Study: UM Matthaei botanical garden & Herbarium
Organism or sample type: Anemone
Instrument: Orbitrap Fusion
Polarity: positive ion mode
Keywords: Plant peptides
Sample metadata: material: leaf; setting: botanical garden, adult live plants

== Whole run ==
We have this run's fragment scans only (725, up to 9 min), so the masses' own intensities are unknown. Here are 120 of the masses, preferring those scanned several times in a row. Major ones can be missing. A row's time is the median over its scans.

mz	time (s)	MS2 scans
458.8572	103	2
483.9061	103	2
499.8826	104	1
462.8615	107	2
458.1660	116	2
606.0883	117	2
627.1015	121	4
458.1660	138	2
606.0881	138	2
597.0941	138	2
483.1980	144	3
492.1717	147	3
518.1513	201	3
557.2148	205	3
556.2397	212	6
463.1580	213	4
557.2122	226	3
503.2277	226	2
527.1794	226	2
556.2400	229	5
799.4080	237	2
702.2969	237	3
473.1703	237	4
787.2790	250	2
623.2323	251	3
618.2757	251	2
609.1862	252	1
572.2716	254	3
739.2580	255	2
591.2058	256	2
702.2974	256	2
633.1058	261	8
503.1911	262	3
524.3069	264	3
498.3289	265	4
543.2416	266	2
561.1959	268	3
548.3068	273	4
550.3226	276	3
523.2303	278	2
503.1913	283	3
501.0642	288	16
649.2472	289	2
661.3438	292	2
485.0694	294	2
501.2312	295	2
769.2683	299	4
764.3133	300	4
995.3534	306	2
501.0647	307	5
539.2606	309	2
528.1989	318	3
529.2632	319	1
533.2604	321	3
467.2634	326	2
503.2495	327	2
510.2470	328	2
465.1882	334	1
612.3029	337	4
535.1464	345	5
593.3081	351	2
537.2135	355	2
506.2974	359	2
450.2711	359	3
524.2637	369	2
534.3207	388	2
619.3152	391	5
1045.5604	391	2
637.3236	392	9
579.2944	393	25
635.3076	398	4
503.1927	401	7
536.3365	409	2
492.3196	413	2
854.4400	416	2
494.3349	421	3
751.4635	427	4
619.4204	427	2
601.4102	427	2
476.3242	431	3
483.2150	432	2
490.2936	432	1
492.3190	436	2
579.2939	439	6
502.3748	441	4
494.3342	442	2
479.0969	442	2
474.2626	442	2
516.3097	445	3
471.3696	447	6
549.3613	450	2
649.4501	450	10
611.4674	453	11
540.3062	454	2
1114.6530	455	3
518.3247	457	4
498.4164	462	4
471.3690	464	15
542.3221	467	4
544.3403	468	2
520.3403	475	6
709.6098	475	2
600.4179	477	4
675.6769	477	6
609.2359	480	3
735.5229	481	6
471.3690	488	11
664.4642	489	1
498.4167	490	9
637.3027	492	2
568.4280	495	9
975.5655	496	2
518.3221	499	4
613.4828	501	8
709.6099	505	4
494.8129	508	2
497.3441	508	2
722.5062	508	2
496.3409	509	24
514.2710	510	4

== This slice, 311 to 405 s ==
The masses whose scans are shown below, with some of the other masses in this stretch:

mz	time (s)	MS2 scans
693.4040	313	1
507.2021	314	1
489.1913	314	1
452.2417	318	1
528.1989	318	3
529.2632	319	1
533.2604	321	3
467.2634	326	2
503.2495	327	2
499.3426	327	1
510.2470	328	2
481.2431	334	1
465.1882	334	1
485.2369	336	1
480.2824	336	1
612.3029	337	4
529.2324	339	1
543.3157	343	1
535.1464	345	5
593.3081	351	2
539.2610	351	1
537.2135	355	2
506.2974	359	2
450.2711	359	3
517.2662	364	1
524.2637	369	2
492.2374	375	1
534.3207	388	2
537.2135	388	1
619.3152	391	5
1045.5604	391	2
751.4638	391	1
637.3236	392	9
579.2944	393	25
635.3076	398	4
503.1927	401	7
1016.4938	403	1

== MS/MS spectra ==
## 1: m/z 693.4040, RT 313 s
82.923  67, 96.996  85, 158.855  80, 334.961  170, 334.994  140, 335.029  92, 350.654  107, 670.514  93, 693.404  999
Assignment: Ion formula C32H62NaO14+; adduct and structure open. Another ion of the same compound would help confirm this.

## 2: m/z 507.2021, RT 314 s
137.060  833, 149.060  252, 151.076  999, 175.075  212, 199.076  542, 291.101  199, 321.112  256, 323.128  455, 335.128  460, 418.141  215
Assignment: Likely formula C29H30O8 ([M+H]+, ion C29H31O8+).
Peak formulas, by exact mass:
418.141 C25H22O6+•
335.128 C21H19O4+ (C8H12O4 lost)
323.128 C20H19O4+ (C9H12O4 lost)
321.112 C20H17O4+ (C9H14O4 lost)
291.101 C19H15O3+
199.076 C13H11O2+
175.075 C11H11O2+
151.076 C9H11O2+
149.060 C9H9O2+
137.060 C8H9O2+

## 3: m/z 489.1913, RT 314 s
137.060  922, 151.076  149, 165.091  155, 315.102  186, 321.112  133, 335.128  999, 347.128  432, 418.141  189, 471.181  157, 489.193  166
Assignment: Appears at about the same time as scan 2, and the two masses fit one molecule, C29H30O8, as [M+H]+ there and [M+H-H2O]+ here. So this ion is probably C29H29O7+.
Peak formulas, by exact mass:
489.193 C29H29O7+ precursor
471.181 C29H27O6+ (H2O lost)
418.141 C25H22O6+•
347.128 C22H19O4+ (C7H10O3 lost)
335.128 C21H19O4+ (C8H10O3 lost)
321.112 C20H17O4+ (C9H12O3 lost)
315.102 C21H15O3+ (C8H14O4 lost)
165.091 C10H13O2+
151.076 C9H11O2+
137.060 C8H9O2+

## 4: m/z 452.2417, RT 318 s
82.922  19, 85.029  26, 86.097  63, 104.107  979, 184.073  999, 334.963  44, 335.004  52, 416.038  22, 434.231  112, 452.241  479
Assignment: Likely formula C20H38NO8P ([M+H]+, ion C20H39NO8P+). Class: Glycerophospholipids.
Peak formulas, by exact mass:
452.241 C20H39NO8P+ precursor
434.231 C20H37NO7P+ (H2O lost)
184.073 C5H15NO4P+
104.107 C5H14NO+
86.097 C5H12N+

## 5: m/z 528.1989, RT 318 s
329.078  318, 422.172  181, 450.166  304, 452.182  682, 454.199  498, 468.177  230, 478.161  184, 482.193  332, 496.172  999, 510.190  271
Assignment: Best ion formula, uncertain: C26H30N3O9+.
Peak formulas, by exact mass:
496.172 C25H26N3O8+ (CH4O lost)
482.193 C25H28N3O7+ (CH2O2 lost)
478.161 C25H24N3O7+
468.177 C24H26N3O7+ (C2H4O2 lost)
454.199 C24H28N3O6+ (C2H2O3 lost)
452.182 C24H26N3O6+ (C2H4O3 lost)
450.166 C24H24N3O6+ (C2H6O3 lost)
422.172 C23H24N3O5+ (C3H6O4 lost)
329.078 C16H13N2O6+ (C10H17NO3 lost)

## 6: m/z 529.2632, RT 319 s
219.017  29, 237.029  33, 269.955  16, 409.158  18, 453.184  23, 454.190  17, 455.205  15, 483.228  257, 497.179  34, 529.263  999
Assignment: Best ion formula, uncertain: C26H41O11+. A better scan would help confirm this.

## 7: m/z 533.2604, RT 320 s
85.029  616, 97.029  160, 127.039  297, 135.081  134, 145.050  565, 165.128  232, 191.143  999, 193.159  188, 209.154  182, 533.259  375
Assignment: Ion formula C25H41O12+; adduct and structure open.
Peak formulas, by exact mass:
533.259 C25H41O12+ precursor
209.154 C13H21O2+
193.159 C13H21O+
191.143 C13H19O+
165.128 C11H17O+
145.050 C6H9O4+
135.081 C9H11O+
127.039 C6H7O3+
97.029 C5H5O2+
85.029 C4H5O2+

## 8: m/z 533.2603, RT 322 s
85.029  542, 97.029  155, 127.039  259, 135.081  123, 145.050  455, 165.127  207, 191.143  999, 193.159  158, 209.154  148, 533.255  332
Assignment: Ion formula C25H41O12+; adduct and structure open.
Peak formulas, by exact mass:
533.255 C25H41O12+ precursor
209.154 C13H21O2+
193.159 C13H21O+
191.143 C13H19O+
165.127 C11H17O+
145.050 C6H9O4+
135.081 C9H11O+
127.039 C6H7O3+
97.029 C5H5O2+
85.029 C4H5O2+

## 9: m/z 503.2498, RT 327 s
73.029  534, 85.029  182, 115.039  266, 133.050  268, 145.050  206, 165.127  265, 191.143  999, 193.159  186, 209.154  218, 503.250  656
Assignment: Ion formula C24H39O11+; adduct and structure open.
Peak formulas, by exact mass:
503.250 C24H39O11+ precursor
209.154 C13H21O2+
193.159 C13H21O+
191.143 C13H19O+
165.127 C11H17O+
145.050 C6H9O4+
133.050 C5H9O4+
115.039 C5H7O3+
85.029 C4H5O2+
73.029 C3H5O2+

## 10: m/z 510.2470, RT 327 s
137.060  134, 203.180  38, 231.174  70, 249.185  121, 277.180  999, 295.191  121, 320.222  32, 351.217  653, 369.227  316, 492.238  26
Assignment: Tentative formulas, best first: C27H37NNaO7+, score 0.73. If right, neutral C27H37NO7, [M+Na]+. Assuming C27H37NNaO7+: fragment formulas: 369.227 C20H33O6+, 351.217 C20H31O5+, 295.191 C17H27O4+, 277.180 C17H25O3+, 249.185 C16H25O2+, 231.174 C16H23O+, 137.060 C8H9O2+.

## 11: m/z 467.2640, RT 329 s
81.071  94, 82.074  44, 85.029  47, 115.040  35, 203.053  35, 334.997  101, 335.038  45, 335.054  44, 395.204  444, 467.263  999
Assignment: Best ion formula, uncertain: C25H39O8+. A better scan would help confirm this.

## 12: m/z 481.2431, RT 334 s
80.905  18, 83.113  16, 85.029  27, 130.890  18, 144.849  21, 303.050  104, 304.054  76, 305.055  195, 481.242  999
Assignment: Best ion formula, uncertain: C25H37O9+. A better scan would help confirm this.

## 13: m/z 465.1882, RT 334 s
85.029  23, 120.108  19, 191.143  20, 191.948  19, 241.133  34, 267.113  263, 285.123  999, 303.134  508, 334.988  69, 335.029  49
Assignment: Likely formula C22H28N2O9 ([M+H]+, ion C22H29N2O9+).
Peak formulas, by exact mass:
303.134 C16H19N2O4+ (C6H10O5 lost)
285.123 C16H17N2O3+ (C6H12O6 lost)
267.113 C16H15N2O2+ (C6H14O7 lost)

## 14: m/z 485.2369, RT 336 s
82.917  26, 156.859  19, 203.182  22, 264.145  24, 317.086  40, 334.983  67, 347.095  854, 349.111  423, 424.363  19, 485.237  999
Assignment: Likely formula C22H38O10 ([M+Na]+, ion C22H38NaO10+). A better scan would help confirm this.
Possible structures for C22H38O10 [M+Na]+ (probability):
Linalool-3-Rutinoside, C=CC(C)(CCC=C(C)C)OC1OC(COC2OC(C)C(O)C(O)C2O)C(O)C(O)C1O 24%
C=CC(C)(CCC=C(C)C)OC1OC(CO)C(O)C(OC2OC(C)C(O)C(O)C2O)C1O 5%
C=CC(C)(CCC=C(C)C)OC1OC(CO)C(O)C(O)C1OC1OC(C)C(O)C(O)C1O 3%
something else 68%
Peak formulas, by exact mass:
485.237 C22H38NaO10+ precursor
349.111 C12H22NaO10+ (C10H16 lost)
347.095 C12H20NaO10+ (C10H18 lost)
317.086 C11H18NaO9+ (C11H20O lost)

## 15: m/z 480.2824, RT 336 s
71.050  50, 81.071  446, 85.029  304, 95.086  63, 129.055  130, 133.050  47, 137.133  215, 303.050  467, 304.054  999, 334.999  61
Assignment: Appears at about the same time as scan 14, and together they fit one molecule, C22H38O10, as [M+Na]+ there and [M+NH4]+ here. That would make the ion C22H42NO10+.

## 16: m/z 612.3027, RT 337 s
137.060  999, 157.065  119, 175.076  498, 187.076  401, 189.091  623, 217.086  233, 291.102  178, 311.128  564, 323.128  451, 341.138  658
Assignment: Likely formula C30H42O12 ([M+NH4]+, ion C30H46NO12+).
Possible structures for C30H42O12 [M+NH4]+ (probability):
CCCCOC(c1ccc(O)c(OC)c1)C1COC(c2ccc(O)c(OC)c2)C1COC1OC(CO)C(O)C(O)C1O 34%
CCCCOC(c1ccc(O)c(OC)c1)C1COC(c2ccc(OC3OC(CO)C(O)C(O)C3O)c(OC)c2)C1CO (in silico) 5%
something else 61%
Peak formulas, by exact mass:
323.128 C20H19O4+
311.128 C19H19O4+
291.102 C19H15O3+
217.086 C13H13O3+
189.091 C12H13O2+
187.076 C12H11O2+
175.076 C11H11O2+
157.065 C11H9O+
137.060 C8H9O2+

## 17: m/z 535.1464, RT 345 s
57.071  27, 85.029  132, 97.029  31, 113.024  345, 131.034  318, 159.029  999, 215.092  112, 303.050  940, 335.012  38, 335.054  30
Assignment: [M+H]+ of C25H26O13; a weak lead is Parthenosin, CCCCOC(=O)C1OC(Oc2c(-c3ccc(O)c(O)c3)oc3cc(O)cc(O)c3c2=O)C(O)C(O)C1O or something close to it. Class: Flavonoids.
Peak formulas, by exact mass:
303.050 C15H11O7+
215.092 C10H15O5+
159.029 C6H7O5+
131.034 C5H7O4+
113.024 C5H5O3+
85.029 C4H5O2+

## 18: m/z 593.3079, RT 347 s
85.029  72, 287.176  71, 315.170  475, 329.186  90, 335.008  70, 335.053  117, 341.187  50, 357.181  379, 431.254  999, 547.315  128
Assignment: Losses from the precursor: C6H10O5 to 431.254. Small ions: 85.029 C4H5O2+.

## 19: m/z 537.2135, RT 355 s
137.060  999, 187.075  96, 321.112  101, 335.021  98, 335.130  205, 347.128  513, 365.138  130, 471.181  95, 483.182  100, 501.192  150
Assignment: Likely formula C30H32O9 ([M+H]+, ion C30H33O9+). Class: 2-arylbenzofuran flavonoids.
Peak formulas, by exact mass:
501.192 C30H29O7+ (2 H2O lost)
483.182 C30H27O6+ (3 H2O lost)
471.181 C29H27O6+
365.138 C22H21O5+ (C8H12O4 lost)
347.128 C22H19O4+ (C8H14O5 lost)
321.112 C20H17O4+
187.075 C12H11O2+
137.060 C8H9O2+

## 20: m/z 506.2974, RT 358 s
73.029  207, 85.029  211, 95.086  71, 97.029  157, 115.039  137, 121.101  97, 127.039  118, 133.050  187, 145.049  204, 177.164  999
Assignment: Likely formula C24H40O10 ([M+NH4]+, ion C24H44NO10+).
Peak formulas, by exact mass:
177.164 C13H21+
145.049 C6H9O4+
133.050 C5H9O4+
127.039 C6H7O3+
121.101 C9H13+
115.039 C5H7O3+
97.029 C5H5O2+
95.086 C7H11+
85.029 C4H5O2+
73.029 C3H5O2+

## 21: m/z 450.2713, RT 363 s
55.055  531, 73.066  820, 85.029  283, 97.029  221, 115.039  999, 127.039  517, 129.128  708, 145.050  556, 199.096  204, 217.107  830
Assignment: Best ion formula, uncertain: C21H40NO9+.
Peak formulas, by exact mass:
217.107 C10H17O5+
199.096 C10H15O4+
145.050 C6H9O4+
129.128 C8H17O+
127.039 C6H7O3+
115.039 C5H7O3+
97.029 C5H5O2+
85.029 C4H5O2+
73.066 C4H9O+
55.055 C4H7+

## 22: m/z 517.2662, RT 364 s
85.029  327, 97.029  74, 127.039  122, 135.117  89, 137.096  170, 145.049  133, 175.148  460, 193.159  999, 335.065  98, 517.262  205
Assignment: Small ions: 135.117 C10H15+, 127.039 C6H7O3+, 97.029 C5H5O2+, 85.029 C4H5O2+. Tentative formulas, best first: C25H41O11+, score 0.40; C26H37N4O7+, score 0.08.

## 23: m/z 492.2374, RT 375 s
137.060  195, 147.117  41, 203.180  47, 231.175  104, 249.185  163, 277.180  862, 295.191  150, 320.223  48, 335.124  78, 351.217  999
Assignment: Tentative formulas, best first: C29H34NO6+, score 0.08.

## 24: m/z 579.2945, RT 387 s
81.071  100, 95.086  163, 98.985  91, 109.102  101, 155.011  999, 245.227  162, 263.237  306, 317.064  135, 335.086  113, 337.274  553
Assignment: Best ion formula, uncertain: C27H48O11P+. Class: Glycerophospholipids.
Peak formulas, by exact mass:
337.274 C21H37O3+
317.064 C9H18O10P+
263.237 C18H31O+
245.227 C18H29+
155.011 C3H8O5P+
109.102 C8H13+
98.985 H4O4P+
95.086 C7H11+
81.071 C6H9+

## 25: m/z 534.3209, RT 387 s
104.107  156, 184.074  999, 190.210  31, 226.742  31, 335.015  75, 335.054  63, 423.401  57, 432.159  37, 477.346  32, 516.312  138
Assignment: Likely the lipid PC 18:2 (C26H48NO8P, [M+H]+).
Peak formulas, by exact mass:
184.074 C5H15NO4P+
104.107 C5H14NO+

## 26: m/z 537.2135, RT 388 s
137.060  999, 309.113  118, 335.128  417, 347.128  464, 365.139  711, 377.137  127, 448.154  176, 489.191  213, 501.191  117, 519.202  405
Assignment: Likely formula C30H32O9 ([M+H]+, ion C30H33O9+). Class: 2-arylbenzofuran flavonoids.
Peak formulas, by exact mass:
519.202 C30H31O8+ (H2O lost)
501.191 C30H29O7+ (2 H2O lost)
489.191 C29H29O7+ (CH4O2 lost)
448.154 C26H24O7+•
365.139 C22H21O5+ (C8H12O4 lost)
347.128 C22H19O4+ (C8H14O5 lost)
335.128 C21H19O4+
309.113 C19H17O4+
137.060 C8H9O2+

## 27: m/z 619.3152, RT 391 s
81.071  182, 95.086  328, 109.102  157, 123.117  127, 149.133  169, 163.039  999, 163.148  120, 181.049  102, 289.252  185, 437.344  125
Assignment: Small ions: 163.148 C12H19+, 149.133 C11H17+, 123.117 C9H15+, 109.102 C8H13+, 95.086 C7H11+, 81.071 C6H9+.

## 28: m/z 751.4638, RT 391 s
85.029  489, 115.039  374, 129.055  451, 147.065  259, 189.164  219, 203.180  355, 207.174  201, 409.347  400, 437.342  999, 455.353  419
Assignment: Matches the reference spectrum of alpha-Hederin. Formula C41H66O12, ion [M+H]+, structure CC1OC(OC2C(OC3CCC4(C)C(CCC5(C)C4CC=C4C6CC(C)(C)CCC6(C(=O)O)CCC45C)C3(C)CO)OCC(O)C2O)C(O)C(O)C1O. A positional isomer or stereoisomer could give the same spectrum. Belongs to Lipids and lipid-like molecules / Prenol lipids.
Peak formulas, by exact mass:
455.353 C30H47O3+
437.342 C30H45O2+
409.347 C29H45O+
207.174 C14H23O+
203.180 C15H23+
189.164 C14H21+
147.065 C6H11O4+
129.055 C6H9O3+
115.039 C5H7O3+
85.029 C4H5O2+

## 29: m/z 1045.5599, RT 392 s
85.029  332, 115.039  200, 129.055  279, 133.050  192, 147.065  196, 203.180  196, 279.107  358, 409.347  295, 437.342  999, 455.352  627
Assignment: Ion formula C52H85O21+; adduct and structure open. Class: Prenol lipids.
Peak formulas, by exact mass:
455.352 C30H47O3+
437.342 C30H45O2+
409.347 C29H45O+
279.107 C11H19O8+
203.180 C15H23+
147.065 C6H11O4+
133.050 C5H9O4+
129.055 C6H9O3+
115.039 C5H7O3+
85.029 C4H5O2+

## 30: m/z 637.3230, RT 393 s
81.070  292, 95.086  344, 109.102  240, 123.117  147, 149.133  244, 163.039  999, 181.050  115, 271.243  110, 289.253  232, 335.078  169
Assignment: Small ions: 149.133 C11H17+, 123.117 C9H15+, 109.102 C8H13+, 95.086 C7H11+, 81.070 C6H9+.

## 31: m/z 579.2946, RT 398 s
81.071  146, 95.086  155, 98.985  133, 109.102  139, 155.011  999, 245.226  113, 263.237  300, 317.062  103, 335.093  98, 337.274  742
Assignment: Best ion formula, uncertain: C27H48O11P+. Class: Glycerophospholipids.
Peak formulas, by exact mass:
337.274 C21H37O3+
263.237 C18H31O+
245.226 C18H29+
155.011 C3H8O5P+
109.102 C8H13+
98.985 H4O4P+
95.086 C7H11+
81.071 C6H9+

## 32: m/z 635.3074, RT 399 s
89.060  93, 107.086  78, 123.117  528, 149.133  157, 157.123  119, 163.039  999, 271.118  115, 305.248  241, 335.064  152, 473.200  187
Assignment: Small ions: 157.123 C9H17O2+, 149.133 C11H17+, 123.117 C9H15+, 107.086 C8H11+, 89.060 C4H9O2+.

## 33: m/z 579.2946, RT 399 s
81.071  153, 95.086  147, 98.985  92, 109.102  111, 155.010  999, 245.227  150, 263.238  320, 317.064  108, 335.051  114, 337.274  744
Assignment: Best ion formula, uncertain: C27H48O11P+. Class: Glycerophospholipids.
Peak formulas, by exact mass:
337.274 C21H37O3+
317.064 C9H18O10P+
263.238 C18H31O+
245.227 C18H29+
155.010 C3H8O5P+
109.102 C8H13+
98.985 H4O4P+
95.086 C7H11+
81.071 C6H9+

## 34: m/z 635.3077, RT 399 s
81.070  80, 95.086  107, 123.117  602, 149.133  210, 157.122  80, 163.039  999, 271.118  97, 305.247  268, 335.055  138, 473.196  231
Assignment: Best ion formula, uncertain: C33H47O12+. Another ion of the same compound would help confirm this.
Peak formulas, by exact mass:
335.055 C19H11O6+
305.247 C20H33O2+
271.118 C13H19O6+
163.039 C9H7O3+
157.122 C9H17O2+
149.133 C11H17+
123.117 C9H15+
95.086 C7H11+
81.070 C6H9+

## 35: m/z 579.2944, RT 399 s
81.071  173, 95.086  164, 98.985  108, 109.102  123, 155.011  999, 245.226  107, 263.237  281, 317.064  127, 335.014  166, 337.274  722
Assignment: Best ion formula, uncertain: C27H48O11P+. Class: Glycerophospholipids.
Peak formulas, by exact mass:
337.274 C21H37O3+
317.064 C9H18O10P+
263.237 C18H31O+
245.226 C18H29+
155.011 C3H8O5P+
109.102 C8H13+
98.985 H4O4P+
95.086 C7H11+
81.071 C6H9+

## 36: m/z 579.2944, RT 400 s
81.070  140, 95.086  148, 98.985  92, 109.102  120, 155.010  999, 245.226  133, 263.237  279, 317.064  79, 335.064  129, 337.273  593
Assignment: Best ion formula, uncertain: C27H48O11P+. Class: Glycerophospholipids.
Peak formulas, by exact mass:
337.273 C21H37O3+
317.064 C9H18O10P+
263.237 C18H31O+
245.226 C18H29+
155.010 C3H8O5P+
109.102 C8H13+
98.985 H4O4P+
95.086 C7H11+
81.070 C6H9+

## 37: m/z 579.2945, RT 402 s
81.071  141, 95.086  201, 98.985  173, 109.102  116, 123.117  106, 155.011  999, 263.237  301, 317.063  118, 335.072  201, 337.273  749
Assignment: Best ion formula, uncertain: C27H48O11P+. Class: Glycerophospholipids.
Peak formulas, by exact mass:
317.063 C9H18O10P+
263.237 C18H31O+
155.011 C3H8O5P+
123.117 C9H15+
109.102 C8H13+
98.985 H4O4P+
95.086 C7H11+
81.071 C6H9+

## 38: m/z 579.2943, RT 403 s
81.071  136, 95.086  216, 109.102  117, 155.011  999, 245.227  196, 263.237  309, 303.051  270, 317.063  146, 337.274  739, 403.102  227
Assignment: Best ion formula, uncertain: C27H48O11P+. Class: Glycerophospholipids.
Peak formulas, by exact mass:
337.274 C21H37O3+
303.051 C15H11O7+
263.237 C18H31O+
245.227 C18H29+
155.011 C3H8O5P+
109.102 C8H13+
95.086 C7H11+
81.071 C6H9+

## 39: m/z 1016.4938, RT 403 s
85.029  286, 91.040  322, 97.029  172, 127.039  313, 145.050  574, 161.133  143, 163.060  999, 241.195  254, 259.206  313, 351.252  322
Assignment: Small ions: 163.060 C6H11O5+, 161.133 C12H17+, 127.039 C6H7O3+, 97.029 C5H5O2+, 91.040 C3H7O3+, 85.029 C4H5O2+. Commonly read as 163.060 (hexose oxonium), though other structures fit.

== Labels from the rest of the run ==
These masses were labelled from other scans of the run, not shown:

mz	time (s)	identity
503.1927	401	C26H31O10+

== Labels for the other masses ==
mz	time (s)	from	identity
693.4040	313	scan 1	probably C32H62NaO14+
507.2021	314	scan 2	probably C29H30O8 [M+H]+
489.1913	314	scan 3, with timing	probably [M+H-H2O]+ of the molecule that gives 507.2021 (C29H30O8)
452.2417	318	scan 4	probably C20H38NO8P [M+H]+
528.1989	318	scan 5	tentatively C26H30N3O9+
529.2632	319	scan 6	tentatively C26H41O11+
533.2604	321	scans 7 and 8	C25H41O12+
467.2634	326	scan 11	tentatively C25H39O8+
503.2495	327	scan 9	C24H39O11+
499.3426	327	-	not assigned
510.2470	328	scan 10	not assigned
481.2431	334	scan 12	tentatively C25H37O9+
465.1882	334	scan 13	probably C22H28N2O9 [M+H]+
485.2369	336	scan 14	probably C22H38O10 [M+Na]+
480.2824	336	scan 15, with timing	probably [M+NH4]+ of the molecule that gives 485.2369 (C22H38O10)
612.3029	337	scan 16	probably C30H42O12 [M+NH4]+
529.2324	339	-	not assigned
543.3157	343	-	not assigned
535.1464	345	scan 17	tentatively Parthenosin or an isomer, C25H26O13 [M+H]+
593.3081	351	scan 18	not assigned
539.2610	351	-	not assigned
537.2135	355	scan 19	probably C30H32O9 [M+H]+
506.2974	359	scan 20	probably C24H40O10 [M+NH4]+
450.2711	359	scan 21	tentatively C21H40NO9+
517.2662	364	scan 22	not assigned
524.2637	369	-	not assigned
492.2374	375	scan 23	not assigned
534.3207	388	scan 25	likely PC 18:2, C26H48NO8P [M+H]+
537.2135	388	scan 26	probably C30H32O9 [M+H]+
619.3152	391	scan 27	not assigned
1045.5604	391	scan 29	C52H85O21+
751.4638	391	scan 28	putatively alpha-Hederin or an isomer, C41H66O12 [M+H]+
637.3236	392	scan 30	not assigned
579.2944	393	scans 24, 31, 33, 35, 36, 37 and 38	tentatively C27H48O11P+
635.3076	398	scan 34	tentatively C33H47O12+
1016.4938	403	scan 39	not assigned

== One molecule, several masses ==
- At 314 s, 2 masses probably come from one molecule, C29H30O8: 507.2021 [M+H]+ and 489.1913 [M+H-H2O]+.
- At 336 s, 2 masses probably come from one molecule, C22H38O10: 485.2369 [M+Na]+ and 480.2824 [M+NH4]+.